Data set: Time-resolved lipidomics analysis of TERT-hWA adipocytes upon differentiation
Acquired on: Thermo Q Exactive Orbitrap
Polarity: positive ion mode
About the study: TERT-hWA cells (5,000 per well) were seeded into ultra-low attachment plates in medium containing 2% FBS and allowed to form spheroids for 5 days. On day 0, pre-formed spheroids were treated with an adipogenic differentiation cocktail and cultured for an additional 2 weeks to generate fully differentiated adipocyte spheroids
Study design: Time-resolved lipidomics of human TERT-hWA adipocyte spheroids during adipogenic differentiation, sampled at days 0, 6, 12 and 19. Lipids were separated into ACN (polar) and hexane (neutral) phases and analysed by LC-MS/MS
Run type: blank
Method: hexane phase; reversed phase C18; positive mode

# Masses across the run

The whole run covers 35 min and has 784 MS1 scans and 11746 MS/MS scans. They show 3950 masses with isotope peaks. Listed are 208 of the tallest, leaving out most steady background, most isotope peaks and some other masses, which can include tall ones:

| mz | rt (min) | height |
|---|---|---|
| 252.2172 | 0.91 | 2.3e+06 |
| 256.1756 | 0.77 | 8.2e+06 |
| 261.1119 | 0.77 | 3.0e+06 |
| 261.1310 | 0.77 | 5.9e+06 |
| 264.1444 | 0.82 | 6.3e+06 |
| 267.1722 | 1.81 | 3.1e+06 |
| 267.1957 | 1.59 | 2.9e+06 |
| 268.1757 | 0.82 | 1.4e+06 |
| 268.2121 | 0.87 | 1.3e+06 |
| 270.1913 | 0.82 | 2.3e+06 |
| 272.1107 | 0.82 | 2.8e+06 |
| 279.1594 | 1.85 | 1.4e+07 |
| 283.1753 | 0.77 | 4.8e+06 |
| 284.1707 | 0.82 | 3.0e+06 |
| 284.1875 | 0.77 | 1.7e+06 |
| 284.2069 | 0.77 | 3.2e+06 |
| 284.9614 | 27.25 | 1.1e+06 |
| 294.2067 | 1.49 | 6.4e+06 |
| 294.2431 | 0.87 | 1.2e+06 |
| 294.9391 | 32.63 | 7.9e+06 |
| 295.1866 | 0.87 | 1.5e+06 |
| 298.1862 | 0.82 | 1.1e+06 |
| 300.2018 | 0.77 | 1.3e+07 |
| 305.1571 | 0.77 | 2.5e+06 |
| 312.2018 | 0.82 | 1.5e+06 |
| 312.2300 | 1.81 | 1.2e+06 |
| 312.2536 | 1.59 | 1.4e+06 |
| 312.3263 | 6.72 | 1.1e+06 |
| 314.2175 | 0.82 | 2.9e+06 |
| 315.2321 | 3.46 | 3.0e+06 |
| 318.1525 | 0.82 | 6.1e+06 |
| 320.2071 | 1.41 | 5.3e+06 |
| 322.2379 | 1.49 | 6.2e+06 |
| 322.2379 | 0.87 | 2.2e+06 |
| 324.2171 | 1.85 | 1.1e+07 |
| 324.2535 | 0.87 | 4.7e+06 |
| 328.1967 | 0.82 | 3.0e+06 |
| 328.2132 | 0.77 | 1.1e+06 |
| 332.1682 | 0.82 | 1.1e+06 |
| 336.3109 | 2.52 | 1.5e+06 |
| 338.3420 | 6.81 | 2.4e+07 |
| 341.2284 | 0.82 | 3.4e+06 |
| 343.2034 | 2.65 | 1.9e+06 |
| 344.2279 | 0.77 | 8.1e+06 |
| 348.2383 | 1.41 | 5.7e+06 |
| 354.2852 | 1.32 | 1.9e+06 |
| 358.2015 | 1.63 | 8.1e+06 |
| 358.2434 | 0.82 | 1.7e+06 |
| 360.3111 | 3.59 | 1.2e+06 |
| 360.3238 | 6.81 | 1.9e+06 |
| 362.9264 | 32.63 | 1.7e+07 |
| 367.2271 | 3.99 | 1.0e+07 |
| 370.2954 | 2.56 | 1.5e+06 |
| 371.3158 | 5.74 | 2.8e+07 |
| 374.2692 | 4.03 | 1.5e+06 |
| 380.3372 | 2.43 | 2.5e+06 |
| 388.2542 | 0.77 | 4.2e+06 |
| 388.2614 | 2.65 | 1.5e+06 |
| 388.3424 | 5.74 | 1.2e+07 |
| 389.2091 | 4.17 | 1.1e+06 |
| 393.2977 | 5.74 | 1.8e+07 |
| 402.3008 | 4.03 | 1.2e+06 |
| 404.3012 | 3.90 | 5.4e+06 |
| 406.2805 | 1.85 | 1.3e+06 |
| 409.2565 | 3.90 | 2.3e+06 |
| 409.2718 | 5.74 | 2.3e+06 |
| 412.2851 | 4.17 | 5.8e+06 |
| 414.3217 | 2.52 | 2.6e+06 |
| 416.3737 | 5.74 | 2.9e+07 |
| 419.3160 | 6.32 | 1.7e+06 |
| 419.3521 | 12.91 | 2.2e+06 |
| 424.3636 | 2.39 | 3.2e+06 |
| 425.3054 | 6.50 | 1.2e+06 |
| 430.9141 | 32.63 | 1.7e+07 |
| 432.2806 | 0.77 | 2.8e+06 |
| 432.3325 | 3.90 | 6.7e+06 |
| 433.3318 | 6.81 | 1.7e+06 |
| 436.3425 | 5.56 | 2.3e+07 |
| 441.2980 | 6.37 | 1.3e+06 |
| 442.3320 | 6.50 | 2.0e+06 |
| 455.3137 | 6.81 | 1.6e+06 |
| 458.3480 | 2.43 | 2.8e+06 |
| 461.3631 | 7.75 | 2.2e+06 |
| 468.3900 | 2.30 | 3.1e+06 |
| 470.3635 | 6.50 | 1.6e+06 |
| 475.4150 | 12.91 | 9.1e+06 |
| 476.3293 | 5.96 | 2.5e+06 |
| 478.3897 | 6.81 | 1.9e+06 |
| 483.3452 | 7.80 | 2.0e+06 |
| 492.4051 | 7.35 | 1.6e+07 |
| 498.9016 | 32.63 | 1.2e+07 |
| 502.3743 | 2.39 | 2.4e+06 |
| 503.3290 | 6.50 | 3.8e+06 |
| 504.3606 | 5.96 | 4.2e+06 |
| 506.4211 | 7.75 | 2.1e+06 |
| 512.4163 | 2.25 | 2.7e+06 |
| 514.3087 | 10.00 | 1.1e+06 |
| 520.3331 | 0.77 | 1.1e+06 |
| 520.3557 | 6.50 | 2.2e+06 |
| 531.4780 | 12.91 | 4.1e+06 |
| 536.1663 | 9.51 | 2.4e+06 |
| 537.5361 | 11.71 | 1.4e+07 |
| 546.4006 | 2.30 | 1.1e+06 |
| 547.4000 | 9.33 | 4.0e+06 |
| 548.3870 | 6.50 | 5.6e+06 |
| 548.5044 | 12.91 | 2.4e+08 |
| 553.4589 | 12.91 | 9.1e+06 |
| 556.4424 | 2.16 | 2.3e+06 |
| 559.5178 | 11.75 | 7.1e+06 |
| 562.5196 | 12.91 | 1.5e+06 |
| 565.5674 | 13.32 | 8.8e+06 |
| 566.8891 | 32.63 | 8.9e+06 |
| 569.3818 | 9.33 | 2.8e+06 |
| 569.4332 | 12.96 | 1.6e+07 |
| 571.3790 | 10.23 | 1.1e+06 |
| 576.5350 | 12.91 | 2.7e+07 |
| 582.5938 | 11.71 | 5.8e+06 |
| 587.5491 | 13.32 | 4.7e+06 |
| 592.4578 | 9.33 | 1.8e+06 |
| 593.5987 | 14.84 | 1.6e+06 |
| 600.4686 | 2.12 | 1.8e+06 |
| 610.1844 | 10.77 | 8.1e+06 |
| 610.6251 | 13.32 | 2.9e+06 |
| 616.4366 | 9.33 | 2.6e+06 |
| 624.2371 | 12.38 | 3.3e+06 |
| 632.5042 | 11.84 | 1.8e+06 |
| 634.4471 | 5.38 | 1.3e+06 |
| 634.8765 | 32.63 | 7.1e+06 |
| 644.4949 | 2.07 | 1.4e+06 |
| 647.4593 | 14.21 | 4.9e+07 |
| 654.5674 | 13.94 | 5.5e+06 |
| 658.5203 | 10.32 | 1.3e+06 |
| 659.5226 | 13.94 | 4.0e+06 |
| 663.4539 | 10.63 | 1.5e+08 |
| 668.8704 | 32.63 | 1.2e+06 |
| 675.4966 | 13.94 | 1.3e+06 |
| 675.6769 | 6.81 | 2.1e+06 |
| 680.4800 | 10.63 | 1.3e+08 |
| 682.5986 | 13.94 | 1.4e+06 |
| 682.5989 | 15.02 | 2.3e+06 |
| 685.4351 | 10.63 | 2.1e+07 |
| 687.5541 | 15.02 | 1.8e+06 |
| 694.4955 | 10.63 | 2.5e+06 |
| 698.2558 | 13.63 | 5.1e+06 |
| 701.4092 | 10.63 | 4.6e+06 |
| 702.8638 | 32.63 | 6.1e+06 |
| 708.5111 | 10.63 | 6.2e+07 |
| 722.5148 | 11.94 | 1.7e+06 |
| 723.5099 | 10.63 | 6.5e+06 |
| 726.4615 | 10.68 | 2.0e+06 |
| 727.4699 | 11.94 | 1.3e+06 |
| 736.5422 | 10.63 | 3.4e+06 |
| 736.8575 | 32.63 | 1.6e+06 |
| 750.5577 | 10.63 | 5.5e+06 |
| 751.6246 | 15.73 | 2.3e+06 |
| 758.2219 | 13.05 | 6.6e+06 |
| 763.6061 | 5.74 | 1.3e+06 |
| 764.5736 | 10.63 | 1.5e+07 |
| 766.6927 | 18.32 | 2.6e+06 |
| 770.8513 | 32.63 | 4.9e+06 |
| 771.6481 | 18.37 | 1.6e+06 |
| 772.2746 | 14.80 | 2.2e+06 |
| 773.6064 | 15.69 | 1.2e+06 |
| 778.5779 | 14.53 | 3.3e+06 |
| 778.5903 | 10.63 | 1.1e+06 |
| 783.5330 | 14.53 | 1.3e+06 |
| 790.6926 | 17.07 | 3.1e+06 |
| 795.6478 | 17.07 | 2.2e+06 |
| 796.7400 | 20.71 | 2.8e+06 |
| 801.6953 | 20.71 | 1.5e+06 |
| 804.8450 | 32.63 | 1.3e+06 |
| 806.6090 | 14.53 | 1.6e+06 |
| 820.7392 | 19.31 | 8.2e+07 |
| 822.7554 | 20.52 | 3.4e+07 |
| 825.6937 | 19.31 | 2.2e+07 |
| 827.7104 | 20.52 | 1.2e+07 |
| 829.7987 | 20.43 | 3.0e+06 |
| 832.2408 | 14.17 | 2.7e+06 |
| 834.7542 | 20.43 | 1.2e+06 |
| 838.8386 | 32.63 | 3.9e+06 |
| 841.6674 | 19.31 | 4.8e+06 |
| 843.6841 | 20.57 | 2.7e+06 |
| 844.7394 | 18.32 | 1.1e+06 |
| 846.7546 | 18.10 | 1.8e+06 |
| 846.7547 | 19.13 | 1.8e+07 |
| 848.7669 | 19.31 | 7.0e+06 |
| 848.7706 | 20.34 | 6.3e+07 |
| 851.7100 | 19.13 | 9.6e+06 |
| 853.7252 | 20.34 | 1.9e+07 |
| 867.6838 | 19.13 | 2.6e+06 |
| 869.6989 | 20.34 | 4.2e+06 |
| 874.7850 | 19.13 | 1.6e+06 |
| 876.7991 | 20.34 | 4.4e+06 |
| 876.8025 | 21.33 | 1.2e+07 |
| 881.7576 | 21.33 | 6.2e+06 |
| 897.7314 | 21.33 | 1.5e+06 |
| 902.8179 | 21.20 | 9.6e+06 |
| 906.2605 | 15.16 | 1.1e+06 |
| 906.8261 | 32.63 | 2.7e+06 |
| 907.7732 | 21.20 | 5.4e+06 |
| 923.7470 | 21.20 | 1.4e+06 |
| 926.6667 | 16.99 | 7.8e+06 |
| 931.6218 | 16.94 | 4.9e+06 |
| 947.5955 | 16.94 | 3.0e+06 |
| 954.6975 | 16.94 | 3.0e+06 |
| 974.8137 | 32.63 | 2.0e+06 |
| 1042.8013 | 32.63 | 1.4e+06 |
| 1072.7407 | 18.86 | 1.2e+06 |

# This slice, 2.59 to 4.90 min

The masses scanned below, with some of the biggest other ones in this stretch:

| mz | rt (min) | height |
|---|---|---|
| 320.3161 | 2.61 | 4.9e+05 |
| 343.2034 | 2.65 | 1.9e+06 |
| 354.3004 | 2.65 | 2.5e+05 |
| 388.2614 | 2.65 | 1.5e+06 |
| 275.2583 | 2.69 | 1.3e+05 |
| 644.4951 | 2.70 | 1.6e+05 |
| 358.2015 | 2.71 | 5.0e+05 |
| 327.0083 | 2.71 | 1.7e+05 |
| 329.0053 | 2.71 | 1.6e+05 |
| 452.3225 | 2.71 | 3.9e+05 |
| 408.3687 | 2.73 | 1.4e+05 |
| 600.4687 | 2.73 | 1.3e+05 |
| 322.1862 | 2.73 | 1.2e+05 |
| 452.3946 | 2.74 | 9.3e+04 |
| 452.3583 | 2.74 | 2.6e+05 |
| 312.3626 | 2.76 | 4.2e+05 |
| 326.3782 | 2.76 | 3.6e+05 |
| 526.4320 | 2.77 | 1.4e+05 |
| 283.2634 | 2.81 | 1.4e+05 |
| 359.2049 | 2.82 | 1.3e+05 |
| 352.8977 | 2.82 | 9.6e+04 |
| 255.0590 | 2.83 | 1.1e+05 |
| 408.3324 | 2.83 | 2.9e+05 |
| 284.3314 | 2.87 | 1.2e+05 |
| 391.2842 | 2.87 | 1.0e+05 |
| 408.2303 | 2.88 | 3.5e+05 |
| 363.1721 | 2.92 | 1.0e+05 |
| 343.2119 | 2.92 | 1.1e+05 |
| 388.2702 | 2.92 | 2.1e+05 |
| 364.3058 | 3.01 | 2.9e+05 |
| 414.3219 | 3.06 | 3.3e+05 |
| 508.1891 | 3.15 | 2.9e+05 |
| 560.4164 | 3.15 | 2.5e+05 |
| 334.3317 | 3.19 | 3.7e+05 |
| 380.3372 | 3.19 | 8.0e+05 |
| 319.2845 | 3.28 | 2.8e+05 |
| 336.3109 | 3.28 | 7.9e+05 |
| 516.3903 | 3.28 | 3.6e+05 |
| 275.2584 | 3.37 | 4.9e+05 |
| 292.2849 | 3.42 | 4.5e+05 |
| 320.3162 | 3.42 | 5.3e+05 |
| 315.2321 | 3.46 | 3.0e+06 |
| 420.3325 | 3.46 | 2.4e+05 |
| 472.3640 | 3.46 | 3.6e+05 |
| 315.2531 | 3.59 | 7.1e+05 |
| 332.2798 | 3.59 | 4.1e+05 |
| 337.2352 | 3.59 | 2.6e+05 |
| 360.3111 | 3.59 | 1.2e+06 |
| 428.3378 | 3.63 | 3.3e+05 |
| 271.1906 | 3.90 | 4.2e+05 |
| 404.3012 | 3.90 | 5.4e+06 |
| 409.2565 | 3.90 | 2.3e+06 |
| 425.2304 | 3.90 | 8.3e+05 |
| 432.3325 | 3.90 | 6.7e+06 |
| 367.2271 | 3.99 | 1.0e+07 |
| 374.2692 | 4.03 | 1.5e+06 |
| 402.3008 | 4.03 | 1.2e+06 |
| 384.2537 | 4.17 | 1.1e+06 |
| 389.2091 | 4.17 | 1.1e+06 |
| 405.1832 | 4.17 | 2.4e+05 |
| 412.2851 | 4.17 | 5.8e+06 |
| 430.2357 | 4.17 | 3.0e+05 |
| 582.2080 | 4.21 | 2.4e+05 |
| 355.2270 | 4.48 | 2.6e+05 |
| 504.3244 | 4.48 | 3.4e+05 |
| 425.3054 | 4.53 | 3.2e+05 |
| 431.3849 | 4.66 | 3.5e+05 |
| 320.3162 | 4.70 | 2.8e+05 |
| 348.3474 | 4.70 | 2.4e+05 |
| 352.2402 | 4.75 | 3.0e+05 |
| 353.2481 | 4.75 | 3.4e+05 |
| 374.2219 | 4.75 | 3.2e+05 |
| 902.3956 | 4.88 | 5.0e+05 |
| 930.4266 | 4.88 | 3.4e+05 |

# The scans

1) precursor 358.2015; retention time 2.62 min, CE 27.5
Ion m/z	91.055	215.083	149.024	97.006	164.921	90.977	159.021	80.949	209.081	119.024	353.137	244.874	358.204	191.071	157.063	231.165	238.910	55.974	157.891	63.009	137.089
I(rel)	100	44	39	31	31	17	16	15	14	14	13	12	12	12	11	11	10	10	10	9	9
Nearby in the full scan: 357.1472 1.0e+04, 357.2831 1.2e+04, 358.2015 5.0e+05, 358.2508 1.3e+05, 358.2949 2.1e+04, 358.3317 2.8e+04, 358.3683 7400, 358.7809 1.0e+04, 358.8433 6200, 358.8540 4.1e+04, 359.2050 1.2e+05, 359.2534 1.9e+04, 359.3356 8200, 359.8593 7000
Tentative composition C21H28NO4+. Much of the strong signal is not assigned to this ion.

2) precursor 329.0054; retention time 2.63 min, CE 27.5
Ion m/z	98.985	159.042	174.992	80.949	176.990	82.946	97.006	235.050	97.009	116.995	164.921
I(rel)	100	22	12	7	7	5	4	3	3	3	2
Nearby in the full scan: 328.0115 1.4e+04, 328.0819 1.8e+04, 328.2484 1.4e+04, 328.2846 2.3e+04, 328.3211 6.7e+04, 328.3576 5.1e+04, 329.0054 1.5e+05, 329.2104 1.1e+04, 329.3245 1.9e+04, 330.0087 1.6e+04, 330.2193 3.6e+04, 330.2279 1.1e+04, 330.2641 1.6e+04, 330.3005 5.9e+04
Tentative composition C9H19Cl3O4P+. The selected precursor is its M+2 isotope peak.

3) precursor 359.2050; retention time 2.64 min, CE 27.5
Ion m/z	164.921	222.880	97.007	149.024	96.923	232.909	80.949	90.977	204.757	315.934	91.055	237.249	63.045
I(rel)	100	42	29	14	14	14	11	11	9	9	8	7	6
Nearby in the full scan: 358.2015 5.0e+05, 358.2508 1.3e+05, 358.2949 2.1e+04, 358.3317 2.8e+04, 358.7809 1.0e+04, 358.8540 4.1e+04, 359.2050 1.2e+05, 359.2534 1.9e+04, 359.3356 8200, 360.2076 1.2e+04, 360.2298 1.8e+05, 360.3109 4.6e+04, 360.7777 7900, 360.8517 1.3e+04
Tentative composition C21H28NO4+. The selected precursor is its M+1 isotope peak.

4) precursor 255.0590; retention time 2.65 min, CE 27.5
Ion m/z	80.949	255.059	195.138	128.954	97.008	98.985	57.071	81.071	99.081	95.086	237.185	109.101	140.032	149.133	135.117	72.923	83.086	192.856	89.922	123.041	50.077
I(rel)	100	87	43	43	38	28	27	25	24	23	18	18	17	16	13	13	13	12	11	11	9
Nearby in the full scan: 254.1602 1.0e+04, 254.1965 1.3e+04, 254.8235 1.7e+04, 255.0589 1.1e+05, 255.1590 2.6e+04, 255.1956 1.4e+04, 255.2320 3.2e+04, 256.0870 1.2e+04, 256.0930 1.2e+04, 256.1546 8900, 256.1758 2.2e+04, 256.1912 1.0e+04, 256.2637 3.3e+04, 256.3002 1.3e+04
Formula: undetermined. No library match.

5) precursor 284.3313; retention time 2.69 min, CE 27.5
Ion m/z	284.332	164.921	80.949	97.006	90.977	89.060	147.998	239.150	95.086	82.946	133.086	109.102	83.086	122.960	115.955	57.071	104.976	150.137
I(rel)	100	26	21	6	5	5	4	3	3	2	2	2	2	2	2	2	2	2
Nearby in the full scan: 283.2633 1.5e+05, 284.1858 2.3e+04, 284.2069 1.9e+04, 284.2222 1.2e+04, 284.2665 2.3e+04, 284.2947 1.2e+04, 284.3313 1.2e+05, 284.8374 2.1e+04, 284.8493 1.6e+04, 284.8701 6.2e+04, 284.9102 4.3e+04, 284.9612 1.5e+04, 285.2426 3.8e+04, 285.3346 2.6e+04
Formula: undetermined. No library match. The spectrum may be mixed.

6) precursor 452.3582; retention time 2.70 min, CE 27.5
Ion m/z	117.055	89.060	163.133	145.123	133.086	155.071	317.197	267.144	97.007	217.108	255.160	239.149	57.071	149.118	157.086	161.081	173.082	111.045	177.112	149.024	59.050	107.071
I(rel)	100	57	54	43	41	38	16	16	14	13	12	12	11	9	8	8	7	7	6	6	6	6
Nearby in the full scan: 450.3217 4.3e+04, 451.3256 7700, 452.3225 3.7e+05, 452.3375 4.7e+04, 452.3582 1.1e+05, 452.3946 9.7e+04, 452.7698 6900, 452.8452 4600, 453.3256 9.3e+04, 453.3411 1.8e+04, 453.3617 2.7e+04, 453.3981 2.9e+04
[M+NH4]+ of C23H46O7; a weak lead is CCCCCCCOCCOCCOCCOCCOCCOC(=O)CCCCC or something close to it. (p = 0.51) The spectrum may be mixed.
Peak assignments: 57.071 = C4H9+ | 59.050 = C3H7O+ | 89.060 = C4H9O2+ | 107.071 = C4H11O3+ | 111.045 = C6H7O2+ | 117.055 = C5H9O3+ | 133.086 = C6H13O3+ | 145.123 = C8H17O2+ | 149.118 = C7H17O3+ | 155.071 = C8H11O3+ | 157.086 = C8H13O3+ | 161.081 = C7H13O4+ | 163.133 = C8H19O3+ | 173.082 = C8H13O4+ | 177.112 = C8H17O4+ | 217.108 = C10H17O5+ | 239.149 = C10H23O6+ | 267.144 = C11H23O7+ (loss of C12H27N)

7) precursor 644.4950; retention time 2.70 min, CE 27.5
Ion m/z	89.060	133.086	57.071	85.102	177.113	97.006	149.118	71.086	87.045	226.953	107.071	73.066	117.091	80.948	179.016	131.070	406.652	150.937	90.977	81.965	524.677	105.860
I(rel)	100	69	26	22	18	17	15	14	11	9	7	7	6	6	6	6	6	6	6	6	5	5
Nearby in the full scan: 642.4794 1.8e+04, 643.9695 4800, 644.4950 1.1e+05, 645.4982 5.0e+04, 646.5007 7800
[M+NH4]+ of C32H66O11; a weak lead is CCCCCCCCCCCCOCCOCCOCCOCCOCCOCCOCCOCCOCCOCCO or something close to it. (p = 0.51).
Peak assignments: 57.071 = C4H9+ | 71.086 = C5H11+ | 73.066 = C4H9O+ | 85.102 = C6H13+ | 87.045 = C4H7O2+ | 89.060 = C4H9O2+ | 107.071 = C4H11O3+ | 117.091 = C6H13O2+ | 131.070 = C6H11O3+ | 133.086 = C6H13O3+ | 149.118 = C7H17O3+ | 177.113 = C8H17O4+

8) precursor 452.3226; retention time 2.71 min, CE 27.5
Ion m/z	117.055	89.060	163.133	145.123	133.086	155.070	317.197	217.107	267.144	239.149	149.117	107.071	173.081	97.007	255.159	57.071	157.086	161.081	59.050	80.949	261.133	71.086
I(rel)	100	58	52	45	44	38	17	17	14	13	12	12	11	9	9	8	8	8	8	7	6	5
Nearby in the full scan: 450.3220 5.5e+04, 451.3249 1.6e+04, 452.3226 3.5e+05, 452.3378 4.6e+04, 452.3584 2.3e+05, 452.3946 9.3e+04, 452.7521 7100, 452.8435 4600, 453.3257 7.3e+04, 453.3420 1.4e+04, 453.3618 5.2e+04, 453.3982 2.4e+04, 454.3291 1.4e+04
[M+NH4]+ of C22H42O8; best candidate, uncertain: Bis[2-(2-butoxyethoxy)ethyl] hexandioate, CCCCOCCOCCOC(=O)CCCCC(=O)OCCOCCOCCCC. (p = 0.69) The spectrum may be mixed.
Peak assignments: 57.071 = C4H9+ | 59.050 = C3H7O+ | 71.086 = C5H11+ | 89.060 = C4H9O2+ | 107.071 = C4H11O3+ | 117.055 = C5H9O3+ | 133.086 = C6H13O3+ | 145.123 = C8H17O2+ | 149.117 = C7H17O3+ | 155.070 = C8H11O3+ | 157.086 = C8H13O3+ | 161.081 = C7H13O4+ | 163.133 = C8H19O3+ | 173.081 = C8H13O4+ | 217.107 = C10H17O5+ | 239.149 = C10H23O6+ | 267.144 = C11H23O7+ (loss of C11H23NO)
Ranked candidates for C22H42O8 [M+NH4]+: Bis[2-(2-butoxyethoxy)ethyl] hexandioate, CCCCOCCOCCOC(=O)CCCCC(=O)OCCOCCOCCCC: 69% | not listed: 31%

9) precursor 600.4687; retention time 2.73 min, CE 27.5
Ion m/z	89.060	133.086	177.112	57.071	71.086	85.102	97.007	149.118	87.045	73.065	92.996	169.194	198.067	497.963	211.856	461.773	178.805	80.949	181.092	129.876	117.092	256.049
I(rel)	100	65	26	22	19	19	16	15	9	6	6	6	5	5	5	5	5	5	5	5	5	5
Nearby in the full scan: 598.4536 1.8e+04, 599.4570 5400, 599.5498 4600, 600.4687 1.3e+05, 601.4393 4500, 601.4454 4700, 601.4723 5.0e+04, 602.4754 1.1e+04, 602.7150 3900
Likely Polidocanol, CCCCCCCCCCCCOCCOCCOCCOCCOCCOCCOCCOCCOCCO or a close isomer (C30H62O10, [M+NH4]+). (p = 0.78).
Peak assignments: 57.071 = C4H9+ | 71.086 = C5H11+ | 73.065 = C4H9O+ | 85.102 = C6H13+ | 87.045 = C4H7O2+ | 89.060 = C4H9O2+ | 117.092 = C6H13O2+ | 133.086 = C6H13O3+ | 149.118 = C7H17O3+ | 177.112 = C8H17O4+

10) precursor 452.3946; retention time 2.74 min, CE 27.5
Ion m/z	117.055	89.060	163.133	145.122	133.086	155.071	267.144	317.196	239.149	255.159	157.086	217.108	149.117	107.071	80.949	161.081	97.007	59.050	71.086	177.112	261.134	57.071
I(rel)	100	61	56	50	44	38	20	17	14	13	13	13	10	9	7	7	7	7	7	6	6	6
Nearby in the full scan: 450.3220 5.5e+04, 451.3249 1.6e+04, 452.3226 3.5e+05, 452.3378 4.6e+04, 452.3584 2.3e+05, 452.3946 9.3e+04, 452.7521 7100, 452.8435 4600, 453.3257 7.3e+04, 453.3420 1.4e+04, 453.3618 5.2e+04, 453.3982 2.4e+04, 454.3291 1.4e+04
C24H54NO6+; most likely C24H50O6 as [M+NH4]+. No structure assigned. This scan alone may not settle the call. (p = 0.75) The spectrum may be mixed.
Peak assignments: 57.071 = C4H9+ | 59.050 = C3H7O+ | 71.086 = C5H11+ | 107.071 = C4H11O3+ | 117.055 = C5H9O3+ | 145.122 = C8H17O2+ | 149.117 = C7H17O3+ | 155.071 = C8H11O3+ | 157.086 = C8H13O3+ | 161.081 = C7H13O4+ | 163.133 = C8H19O3+ | 239.149 = C10H23O6+
Ranked candidates for C24H50O6 [M+NH4]+: CCCCCCCCCCCCCCOCCOCCOCCOCCOCCO: 21% | CCCCCCCCCCOCCOCCOCCOCCOCCOCCCC: 6% | not listed: 73%

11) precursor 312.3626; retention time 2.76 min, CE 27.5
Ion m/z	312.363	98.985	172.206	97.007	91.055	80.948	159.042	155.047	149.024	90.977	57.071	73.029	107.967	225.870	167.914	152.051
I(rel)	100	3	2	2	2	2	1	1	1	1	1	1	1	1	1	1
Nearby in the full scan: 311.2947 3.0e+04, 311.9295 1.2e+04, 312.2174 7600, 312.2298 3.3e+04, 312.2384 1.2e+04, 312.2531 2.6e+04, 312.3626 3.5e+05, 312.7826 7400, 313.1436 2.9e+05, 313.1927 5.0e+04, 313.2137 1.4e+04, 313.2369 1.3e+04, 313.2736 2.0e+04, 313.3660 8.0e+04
Small ions: 172.206 C11H26N+, 91.055 C7H7+. Often a marker: 91.055 (benzyl or tropylium); isomers are possible. Formula: undetermined. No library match.

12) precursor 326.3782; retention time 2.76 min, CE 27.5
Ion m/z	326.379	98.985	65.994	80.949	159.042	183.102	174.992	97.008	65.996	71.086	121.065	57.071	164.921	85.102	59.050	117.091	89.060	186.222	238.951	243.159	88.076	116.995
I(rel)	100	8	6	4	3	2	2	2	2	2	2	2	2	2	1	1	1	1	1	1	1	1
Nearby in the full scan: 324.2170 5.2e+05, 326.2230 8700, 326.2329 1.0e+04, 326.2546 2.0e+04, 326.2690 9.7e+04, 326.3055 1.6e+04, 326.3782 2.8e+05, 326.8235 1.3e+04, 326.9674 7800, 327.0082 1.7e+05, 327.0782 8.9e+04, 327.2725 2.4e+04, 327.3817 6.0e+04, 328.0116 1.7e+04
Tentative composition C22H48N+. The call may need more than this one scan.

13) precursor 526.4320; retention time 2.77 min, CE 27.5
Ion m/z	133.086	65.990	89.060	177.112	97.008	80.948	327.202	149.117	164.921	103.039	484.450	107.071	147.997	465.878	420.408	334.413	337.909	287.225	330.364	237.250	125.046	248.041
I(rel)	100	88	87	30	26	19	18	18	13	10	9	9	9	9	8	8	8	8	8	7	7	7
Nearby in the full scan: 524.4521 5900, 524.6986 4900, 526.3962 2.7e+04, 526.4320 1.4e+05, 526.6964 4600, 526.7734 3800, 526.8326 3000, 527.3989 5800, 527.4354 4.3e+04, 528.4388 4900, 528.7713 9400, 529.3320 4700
C27H60NO8+; most likely C27H56O8 as [M+NH4]+. No structure assigned. This scan alone may not settle the call. (p = 0.86).
Peak assignments: 103.039 = C4H7O3+ | 107.071 = C4H11O3+ | 149.117 = C7H17O3+ | 327.202 = C14H31O8+ (loss of C13H29N)
Ranked candidates for C27H56O8 [M+NH4]+: CCCCCCCCCCCCCOCCOCCOCCOCCOCCOCCOCCO: 22% | CC(C)CCCCCCCCCCOCCOCCOCCOCCOCCOCCOCCO: 6% | CCCCCCCCCCCC(C)OCCOCCOCCOCCOCCOCCOCCO (in silico): 3% | not listed: 69%

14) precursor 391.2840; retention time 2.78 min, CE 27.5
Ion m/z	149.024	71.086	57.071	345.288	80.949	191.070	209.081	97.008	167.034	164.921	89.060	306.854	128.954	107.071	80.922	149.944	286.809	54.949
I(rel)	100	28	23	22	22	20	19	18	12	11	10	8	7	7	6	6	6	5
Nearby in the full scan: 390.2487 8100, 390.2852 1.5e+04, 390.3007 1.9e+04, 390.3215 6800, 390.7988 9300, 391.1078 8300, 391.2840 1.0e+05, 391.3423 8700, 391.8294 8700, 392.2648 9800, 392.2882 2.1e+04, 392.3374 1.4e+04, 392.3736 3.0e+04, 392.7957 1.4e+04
Tentative composition C24H39O4+. (p = 0.65). Likely class: Benzene and substituted derivatives.
Peak assignments: 57.071 = C4H9+ | 71.086 = C5H11+ | 107.071 = C4H11O3+ | 149.024 = C8H5O3+ | 167.034 = C8H7O4+ | 191.070 = C11H11O3+ | 209.081 = C11H13O4+ (loss of C13H26)

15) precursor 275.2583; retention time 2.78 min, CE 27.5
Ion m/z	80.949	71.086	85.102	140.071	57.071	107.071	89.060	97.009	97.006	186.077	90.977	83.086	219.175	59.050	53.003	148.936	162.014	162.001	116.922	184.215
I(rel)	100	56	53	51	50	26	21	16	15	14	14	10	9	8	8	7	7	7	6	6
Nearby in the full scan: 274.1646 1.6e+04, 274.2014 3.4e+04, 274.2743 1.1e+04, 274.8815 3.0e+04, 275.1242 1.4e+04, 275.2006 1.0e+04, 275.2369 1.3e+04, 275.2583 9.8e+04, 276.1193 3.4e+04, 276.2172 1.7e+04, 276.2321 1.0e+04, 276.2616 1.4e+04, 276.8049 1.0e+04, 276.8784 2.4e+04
Composition C16H35O3+; not identified further. (p = 1.00).
Peak assignments: 57.071 = C4H9+ | 59.050 = C3H7O+ | 71.086 = C5H11+ | 83.086 = C6H11+ | 85.102 = C6H13+ (loss of C10H22O3) | 107.071 = C4H11O3+ (loss of C12H24)

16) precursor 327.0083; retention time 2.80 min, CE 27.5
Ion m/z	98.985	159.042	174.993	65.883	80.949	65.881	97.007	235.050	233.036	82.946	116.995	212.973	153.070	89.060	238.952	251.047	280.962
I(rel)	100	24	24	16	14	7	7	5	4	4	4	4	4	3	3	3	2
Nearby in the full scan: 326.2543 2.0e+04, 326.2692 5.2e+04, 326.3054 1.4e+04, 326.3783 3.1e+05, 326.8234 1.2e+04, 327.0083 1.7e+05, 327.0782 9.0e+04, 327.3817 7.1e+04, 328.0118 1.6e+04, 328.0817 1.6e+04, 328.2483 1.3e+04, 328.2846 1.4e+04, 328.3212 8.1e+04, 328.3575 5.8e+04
Tentative composition C9H19Cl3O4P+. The spectrum may be mixed.

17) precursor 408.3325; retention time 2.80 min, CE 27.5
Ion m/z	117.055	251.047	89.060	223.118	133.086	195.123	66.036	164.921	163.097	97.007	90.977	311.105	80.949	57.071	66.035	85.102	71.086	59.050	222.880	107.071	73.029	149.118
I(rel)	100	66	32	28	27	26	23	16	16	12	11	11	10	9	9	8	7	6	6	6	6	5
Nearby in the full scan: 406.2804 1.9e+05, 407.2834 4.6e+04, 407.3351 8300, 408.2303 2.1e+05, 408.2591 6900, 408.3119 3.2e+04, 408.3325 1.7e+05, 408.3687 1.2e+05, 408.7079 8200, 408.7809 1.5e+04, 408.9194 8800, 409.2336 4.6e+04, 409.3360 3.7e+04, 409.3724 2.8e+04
C21H46NO6+; most likely C21H42O6 as [M+NH4]+. No structure assigned. (p = 0.81) The spectrum may be mixed.
Peak assignments: 57.071 = C4H9+ | 59.050 = C3H7O+ | 71.086 = C5H11+ | 73.029 = C3H5O2+ | 85.102 = C6H13+ | 107.071 = C4H11O3+ | 117.055 = C5H9O3+ | 149.118 = C7H17O3+ | 163.097 = C7H15O4+ | 195.123 = C8H19O5+ | 223.118 = C9H19O6+ (loss of C12H27N)
Ranked candidates for C21H42O6 [M+NH4]+: methyl 2-[2-[2-(2-dodecoxyethoxy)ethoxy]ethoxy]acetate, CCCCCCCCCCCCOCCOCCOCCOCC(=O)OC: 43% | not listed: 57%

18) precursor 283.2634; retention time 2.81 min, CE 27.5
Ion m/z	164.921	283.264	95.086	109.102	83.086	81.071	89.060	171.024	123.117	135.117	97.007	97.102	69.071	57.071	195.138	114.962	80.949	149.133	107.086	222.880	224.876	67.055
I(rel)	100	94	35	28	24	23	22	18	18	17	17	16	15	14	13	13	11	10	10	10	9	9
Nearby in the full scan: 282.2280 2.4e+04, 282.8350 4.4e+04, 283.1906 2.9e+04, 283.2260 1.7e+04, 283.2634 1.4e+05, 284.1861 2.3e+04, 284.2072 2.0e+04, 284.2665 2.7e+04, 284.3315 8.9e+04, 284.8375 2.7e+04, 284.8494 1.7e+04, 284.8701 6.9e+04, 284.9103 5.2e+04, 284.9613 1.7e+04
C18H35O2+; most likely C18H34O2 as [M+H]+. No structure assigned. (p = 0.90) The spectrum may be mixed.
Peak assignments: 57.071 = C4H9+ | 67.055 = C5H7+ | 69.071 = C5H9+ | 81.071 = C6H9+ | 83.086 = C6H11+ | 95.086 = C7H11+ (loss of C11H24O2) | 97.102 = C7H13+ (loss of C11H22O2) | 107.086 = C8H11+ | 109.102 = C8H13+ (loss of C10H22O2) | 123.117 = C9H15+ (loss of C9H20O2) | 135.117 = C10H15+ | 149.133 = C11H17+ | 283.264 = precursor

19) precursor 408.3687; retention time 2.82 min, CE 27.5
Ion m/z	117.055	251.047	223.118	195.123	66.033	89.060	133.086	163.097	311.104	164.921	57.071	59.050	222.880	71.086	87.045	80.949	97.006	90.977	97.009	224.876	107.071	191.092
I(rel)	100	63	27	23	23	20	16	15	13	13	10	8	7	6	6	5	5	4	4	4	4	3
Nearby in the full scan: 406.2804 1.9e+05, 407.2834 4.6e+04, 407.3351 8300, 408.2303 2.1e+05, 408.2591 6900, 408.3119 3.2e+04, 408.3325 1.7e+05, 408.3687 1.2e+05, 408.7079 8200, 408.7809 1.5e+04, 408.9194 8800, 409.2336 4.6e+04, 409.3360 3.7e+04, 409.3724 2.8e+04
Tentative composition C22H50NO5+. The call may need more than this one scan. (p = 0.72) The spectrum may be mixed.
Peak assignments: 57.071 = C4H9+ | 59.050 = C3H7O+ | 71.086 = C5H11+ | 87.045 = C4H7O2+ | 117.055 = C5H9O3+ | 163.097 = C7H15O4+ | 195.123 = C8H19O5+
Ranked candidates for C22H46O5 [M+NH4]+: 2-[2-[2-(2-tetradecoxyethoxy)ethoxy]ethoxy]ethanol, CCCCCCCCCCCCCCOCCOCCOCCOCCO: 19% | not listed: 81%

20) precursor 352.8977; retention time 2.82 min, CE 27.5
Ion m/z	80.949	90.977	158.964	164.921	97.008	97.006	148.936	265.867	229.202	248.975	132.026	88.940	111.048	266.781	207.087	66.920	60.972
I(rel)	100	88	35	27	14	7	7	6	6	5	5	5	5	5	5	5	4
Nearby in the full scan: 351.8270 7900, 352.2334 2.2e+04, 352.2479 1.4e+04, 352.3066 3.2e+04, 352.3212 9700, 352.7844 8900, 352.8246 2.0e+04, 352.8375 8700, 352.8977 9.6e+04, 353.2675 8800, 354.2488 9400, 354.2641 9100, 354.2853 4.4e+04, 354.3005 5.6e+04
Reads as inorganic or metal-containing ion. (p = 0.80)

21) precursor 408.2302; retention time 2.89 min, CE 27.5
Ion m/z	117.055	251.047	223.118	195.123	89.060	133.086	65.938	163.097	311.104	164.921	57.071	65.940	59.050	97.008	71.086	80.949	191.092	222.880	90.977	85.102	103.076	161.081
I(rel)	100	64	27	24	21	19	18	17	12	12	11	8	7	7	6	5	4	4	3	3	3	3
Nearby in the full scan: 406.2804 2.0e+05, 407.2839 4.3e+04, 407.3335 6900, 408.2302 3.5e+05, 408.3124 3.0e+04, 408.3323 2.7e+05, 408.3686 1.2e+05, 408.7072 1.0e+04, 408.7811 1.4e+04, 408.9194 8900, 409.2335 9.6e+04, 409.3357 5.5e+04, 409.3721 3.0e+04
Small ions: 163.097 C7H15O4+, 133.086 C6H13O3+, 117.055 C5H9O3+. Often a marker: 133.086 (polyethylene glycol unit); isomers are possible. Formula: undetermined. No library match. The spectrum may be mixed.

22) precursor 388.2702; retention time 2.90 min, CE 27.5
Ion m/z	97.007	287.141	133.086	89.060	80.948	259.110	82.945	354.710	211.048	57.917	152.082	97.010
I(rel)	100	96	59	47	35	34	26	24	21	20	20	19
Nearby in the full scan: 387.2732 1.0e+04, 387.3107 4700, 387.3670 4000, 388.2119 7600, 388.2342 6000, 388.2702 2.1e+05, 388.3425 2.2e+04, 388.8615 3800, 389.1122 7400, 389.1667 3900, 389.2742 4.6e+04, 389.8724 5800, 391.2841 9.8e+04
Small ions: 152.082 C7H10N3O+, 133.086 C6H13O3+, 89.060 C4H9O2+. Often a marker: 133.086 (polyethylene glycol unit), 89.060 (polyethylene glycol unit); isomers are possible. Formula: undetermined. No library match.

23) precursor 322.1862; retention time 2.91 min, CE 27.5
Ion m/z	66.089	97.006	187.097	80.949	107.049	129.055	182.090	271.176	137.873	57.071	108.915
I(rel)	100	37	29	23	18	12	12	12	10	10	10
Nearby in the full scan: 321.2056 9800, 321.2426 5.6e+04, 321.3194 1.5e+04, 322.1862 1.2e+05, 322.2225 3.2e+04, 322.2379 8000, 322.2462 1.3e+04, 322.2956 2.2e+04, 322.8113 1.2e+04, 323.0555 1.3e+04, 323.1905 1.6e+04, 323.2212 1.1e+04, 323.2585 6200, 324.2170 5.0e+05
Small ions: 129.055 C6H9O3+, 107.049 C7H7O+. Formula: undetermined. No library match.

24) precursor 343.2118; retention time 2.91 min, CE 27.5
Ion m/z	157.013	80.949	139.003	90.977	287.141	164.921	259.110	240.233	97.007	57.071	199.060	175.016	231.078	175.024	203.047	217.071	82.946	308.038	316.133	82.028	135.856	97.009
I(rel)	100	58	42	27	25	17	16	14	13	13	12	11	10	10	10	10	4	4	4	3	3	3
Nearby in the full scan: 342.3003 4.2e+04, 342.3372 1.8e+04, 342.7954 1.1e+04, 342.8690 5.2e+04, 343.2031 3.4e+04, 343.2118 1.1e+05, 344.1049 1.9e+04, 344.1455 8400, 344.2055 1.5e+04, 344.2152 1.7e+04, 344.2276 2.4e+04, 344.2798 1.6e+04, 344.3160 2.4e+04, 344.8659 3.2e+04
C18H31O6+; most likely C18H30O6 as [M+H]+. No structure assigned. Much of the strong signal is not assigned to this ion. The spectrum may be mixed.

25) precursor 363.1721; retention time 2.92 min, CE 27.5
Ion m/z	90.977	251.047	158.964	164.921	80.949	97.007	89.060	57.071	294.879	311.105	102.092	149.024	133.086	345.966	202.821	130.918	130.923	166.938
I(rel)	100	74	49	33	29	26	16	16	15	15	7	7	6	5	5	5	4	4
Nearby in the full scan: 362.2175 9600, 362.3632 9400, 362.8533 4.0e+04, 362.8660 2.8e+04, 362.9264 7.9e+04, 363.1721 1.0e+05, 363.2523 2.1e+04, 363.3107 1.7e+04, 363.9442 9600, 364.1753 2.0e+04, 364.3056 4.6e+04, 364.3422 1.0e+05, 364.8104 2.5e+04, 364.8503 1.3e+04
Tentative composition C20H28O4P+. Much of the strong signal is not assigned to this ion. The spectrum may be mixed.

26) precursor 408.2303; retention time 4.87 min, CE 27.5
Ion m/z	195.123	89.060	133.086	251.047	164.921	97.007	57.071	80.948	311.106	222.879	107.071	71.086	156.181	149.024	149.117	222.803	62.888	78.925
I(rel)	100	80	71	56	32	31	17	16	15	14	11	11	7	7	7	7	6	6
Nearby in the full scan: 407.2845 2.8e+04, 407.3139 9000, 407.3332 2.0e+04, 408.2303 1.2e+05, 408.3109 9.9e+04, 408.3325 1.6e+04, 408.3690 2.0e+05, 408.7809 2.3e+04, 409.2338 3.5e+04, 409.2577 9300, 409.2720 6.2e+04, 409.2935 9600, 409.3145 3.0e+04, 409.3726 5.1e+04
Small ions: 133.086 C6H13O3+, 107.071 C4H11O3+, 89.060 C4H9O2+. Often a marker: 133.086 (polyethylene glycol unit), 89.060 (polyethylene glycol unit); isomers are possible. Formula: undetermined. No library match. The spectrum may be mixed.

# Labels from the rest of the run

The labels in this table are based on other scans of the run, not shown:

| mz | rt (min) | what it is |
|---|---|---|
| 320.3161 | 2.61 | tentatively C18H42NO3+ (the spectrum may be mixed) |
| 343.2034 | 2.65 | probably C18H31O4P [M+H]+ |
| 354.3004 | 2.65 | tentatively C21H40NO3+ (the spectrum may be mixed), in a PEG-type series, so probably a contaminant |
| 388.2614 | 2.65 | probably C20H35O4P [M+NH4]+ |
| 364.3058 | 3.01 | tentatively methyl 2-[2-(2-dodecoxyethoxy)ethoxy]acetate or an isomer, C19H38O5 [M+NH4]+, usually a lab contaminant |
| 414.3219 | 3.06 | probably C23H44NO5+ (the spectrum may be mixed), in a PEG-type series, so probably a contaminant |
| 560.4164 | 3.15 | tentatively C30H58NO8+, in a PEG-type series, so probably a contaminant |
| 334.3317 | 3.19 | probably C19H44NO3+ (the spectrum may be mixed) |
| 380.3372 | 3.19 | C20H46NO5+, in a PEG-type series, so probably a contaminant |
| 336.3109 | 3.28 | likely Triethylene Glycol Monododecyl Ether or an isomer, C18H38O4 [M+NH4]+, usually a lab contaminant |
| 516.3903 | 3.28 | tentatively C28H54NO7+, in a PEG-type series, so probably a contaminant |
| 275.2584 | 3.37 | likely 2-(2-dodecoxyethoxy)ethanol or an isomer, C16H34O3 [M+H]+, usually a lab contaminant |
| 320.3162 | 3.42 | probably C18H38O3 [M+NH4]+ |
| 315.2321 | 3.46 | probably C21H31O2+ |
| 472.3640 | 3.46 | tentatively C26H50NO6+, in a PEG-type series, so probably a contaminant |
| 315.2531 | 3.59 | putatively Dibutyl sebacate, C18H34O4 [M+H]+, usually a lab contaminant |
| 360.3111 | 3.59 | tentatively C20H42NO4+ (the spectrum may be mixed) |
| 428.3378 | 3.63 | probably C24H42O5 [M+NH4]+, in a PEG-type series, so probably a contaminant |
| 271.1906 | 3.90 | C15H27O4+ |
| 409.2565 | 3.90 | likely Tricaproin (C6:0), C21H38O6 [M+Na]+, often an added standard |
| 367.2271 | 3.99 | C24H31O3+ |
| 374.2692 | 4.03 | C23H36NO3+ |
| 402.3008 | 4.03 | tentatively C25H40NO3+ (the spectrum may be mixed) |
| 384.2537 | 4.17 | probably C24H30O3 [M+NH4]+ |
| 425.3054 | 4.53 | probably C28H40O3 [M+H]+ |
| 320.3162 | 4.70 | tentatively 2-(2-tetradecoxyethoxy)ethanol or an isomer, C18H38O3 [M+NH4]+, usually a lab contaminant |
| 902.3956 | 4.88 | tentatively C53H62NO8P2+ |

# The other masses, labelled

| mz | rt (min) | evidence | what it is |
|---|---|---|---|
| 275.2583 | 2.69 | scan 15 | C16H35O3+ |
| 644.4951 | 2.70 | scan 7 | tentatively CCCCCCCCCCCCOCCOCCOCCOCCOCCOCCOCCOCCOCCOCCO or an isomer, C32H66O11 [M+NH4]+, usually a lab contaminant |
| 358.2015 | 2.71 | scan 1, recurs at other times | tentatively C21H28NO4+ (the spectrum may be mixed) (perhaps background, or a peak's tail) |
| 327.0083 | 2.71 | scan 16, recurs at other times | tentatively C9H19Cl3O4P+ (the spectrum may be mixed) (perhaps background, or a peak's tail) |
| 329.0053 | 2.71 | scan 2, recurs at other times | perhaps an isotope peak of C9H19Cl3O4P+ (perhaps background, or a peak's tail) |
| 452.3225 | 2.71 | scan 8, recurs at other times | tentatively Bis[2-(2-butoxyethoxy)ethyl] hexandioate, C22H42O8 [M+NH4]+ (the spectrum may be mixed), usually a lab contaminant (perhaps background, or a peak's tail) |
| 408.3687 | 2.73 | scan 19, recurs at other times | tentatively C22H50NO5+ (the spectrum may be mixed) (perhaps background, or a peak's tail) |
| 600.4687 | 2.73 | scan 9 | likely Polidocanol or an isomer, C30H62O10 [M+NH4]+, usually a lab contaminant |
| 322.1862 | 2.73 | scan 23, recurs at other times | unassigned (perhaps background, or a peak's tail) |
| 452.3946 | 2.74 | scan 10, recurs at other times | probably C24H50O6 [M+NH4]+ (the spectrum may be mixed) (perhaps background, or a peak's tail) |
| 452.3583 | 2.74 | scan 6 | tentatively CCCCCCCOCCOCCOCCOCCOCCOC(=O)CCCCC or an isomer, C23H46O7 [M+NH4]+ (the spectrum may be mixed), usually a lab contaminant |
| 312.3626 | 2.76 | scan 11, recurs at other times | unassigned (perhaps background, or a peak's tail) |
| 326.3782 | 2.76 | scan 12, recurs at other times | tentatively C22H48N+ (perhaps background, or a peak's tail) |
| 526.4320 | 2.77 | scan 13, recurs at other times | probably C27H56O8 [M+NH4]+ (perhaps background, or a peak's tail) |
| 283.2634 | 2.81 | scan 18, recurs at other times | probably C18H34O2 [M+H]+ (the spectrum may be mixed) (perhaps background, or a peak's tail) |
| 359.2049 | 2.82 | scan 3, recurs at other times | perhaps an isotope peak of C21H28NO4+ (perhaps background, or a peak's tail) |
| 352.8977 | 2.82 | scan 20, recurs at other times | probably an inorganic or metal-containing ion (perhaps background, or a peak's tail) |
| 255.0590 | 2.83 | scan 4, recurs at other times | unassigned (perhaps background, or a peak's tail) |
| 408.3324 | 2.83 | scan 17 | probably C21H42O6 [M+NH4]+ (the spectrum may be mixed), in a PEG-type series, so probably a contaminant |
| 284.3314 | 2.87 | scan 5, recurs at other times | unassigned (perhaps background, or a peak's tail) |
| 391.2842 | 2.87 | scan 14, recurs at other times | tentatively C24H39O4+ (perhaps background, or a peak's tail) |
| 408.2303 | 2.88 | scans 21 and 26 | unassigned |
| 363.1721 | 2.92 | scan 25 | tentatively C20H28O4P+ (the spectrum may be mixed) |
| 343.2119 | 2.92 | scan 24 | probably C18H30O6 [M+H]+ (the spectrum may be mixed) |
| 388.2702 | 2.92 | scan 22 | unassigned |
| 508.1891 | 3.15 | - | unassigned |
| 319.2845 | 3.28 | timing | probably [M+H]+ of the molecule that gives 336.3109 (likely Triethylene Glycol Monododecyl Ether or an isomer), usually a lab contaminant |
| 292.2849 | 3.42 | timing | probably [M+NH4]+ of the molecule that gives 275.2584 (likely 2-(2-dodecoxyethoxy)ethanol or an isomer), usually a lab contaminant |
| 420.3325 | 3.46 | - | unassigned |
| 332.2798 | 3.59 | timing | probably [M+NH4]+ of the molecule that gives 315.2531 (putatively Dibutyl sebacate), usually a lab contaminant |
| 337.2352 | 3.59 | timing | probably [M+Na]+ of the molecule that gives 315.2531 (putatively Dibutyl sebacate), usually a lab contaminant |
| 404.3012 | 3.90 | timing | probably [M+NH4]+ of the molecule that gives 409.2565 (likely Tricaproin (C6:0)), often an added standard |
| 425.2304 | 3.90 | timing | probably [M+K]+ of the molecule that gives 409.2565 (likely Tricaproin (C6:0)), often an added standard |
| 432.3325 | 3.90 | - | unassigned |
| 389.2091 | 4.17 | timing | probably [M+Na]+ of the molecule that gives 384.2537 (C24H30O3) |
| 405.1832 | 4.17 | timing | probably [M+K]+ of the molecule that gives 384.2537 (C24H30O3) |
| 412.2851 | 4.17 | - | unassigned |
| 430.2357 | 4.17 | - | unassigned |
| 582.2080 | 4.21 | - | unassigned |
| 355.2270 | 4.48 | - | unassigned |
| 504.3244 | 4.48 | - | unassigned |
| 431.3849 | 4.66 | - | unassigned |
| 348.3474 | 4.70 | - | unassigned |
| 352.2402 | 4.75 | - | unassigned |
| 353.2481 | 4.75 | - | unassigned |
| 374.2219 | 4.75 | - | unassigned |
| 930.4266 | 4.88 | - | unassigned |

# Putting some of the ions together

- At 3.28 min, 2 masses probably come from one molecule, likely Triethylene Glycol Monododecyl Ether or an isomer (C18H38O4), usually a lab contaminant: 336.3109 [M+NH4]+ and 319.2845 [M+H]+.
- At 3.37 min, 2 masses probably come from one molecule, likely 2-(2-dodecoxyethoxy)ethanol or an isomer (C16H34O3), usually a lab contaminant: 275.2584 [M+H]+ and 292.2849 [M+NH4]+.
- At 3.59 min, 3 masses probably come from one molecule, putatively Dibutyl sebacate (C18H34O4), usually a lab contaminant: 315.2531 [M+H]+, 337.2352 [M+Na]+ and 332.2798 [M+NH4]+.
- At 3.90 min, 3 masses probably come from one molecule, likely Tricaproin (C6:0) (C21H38O6), often an added standard: 409.2565 [M+Na]+, 404.3012 [M+NH4]+ and 425.2304 [M+K]+.
- At 4.17 min, 3 masses probably come from one molecule, C24H30O3: 384.2537 [M+NH4]+, 389.2091 [M+Na]+ and 405.1832 [M+K]+.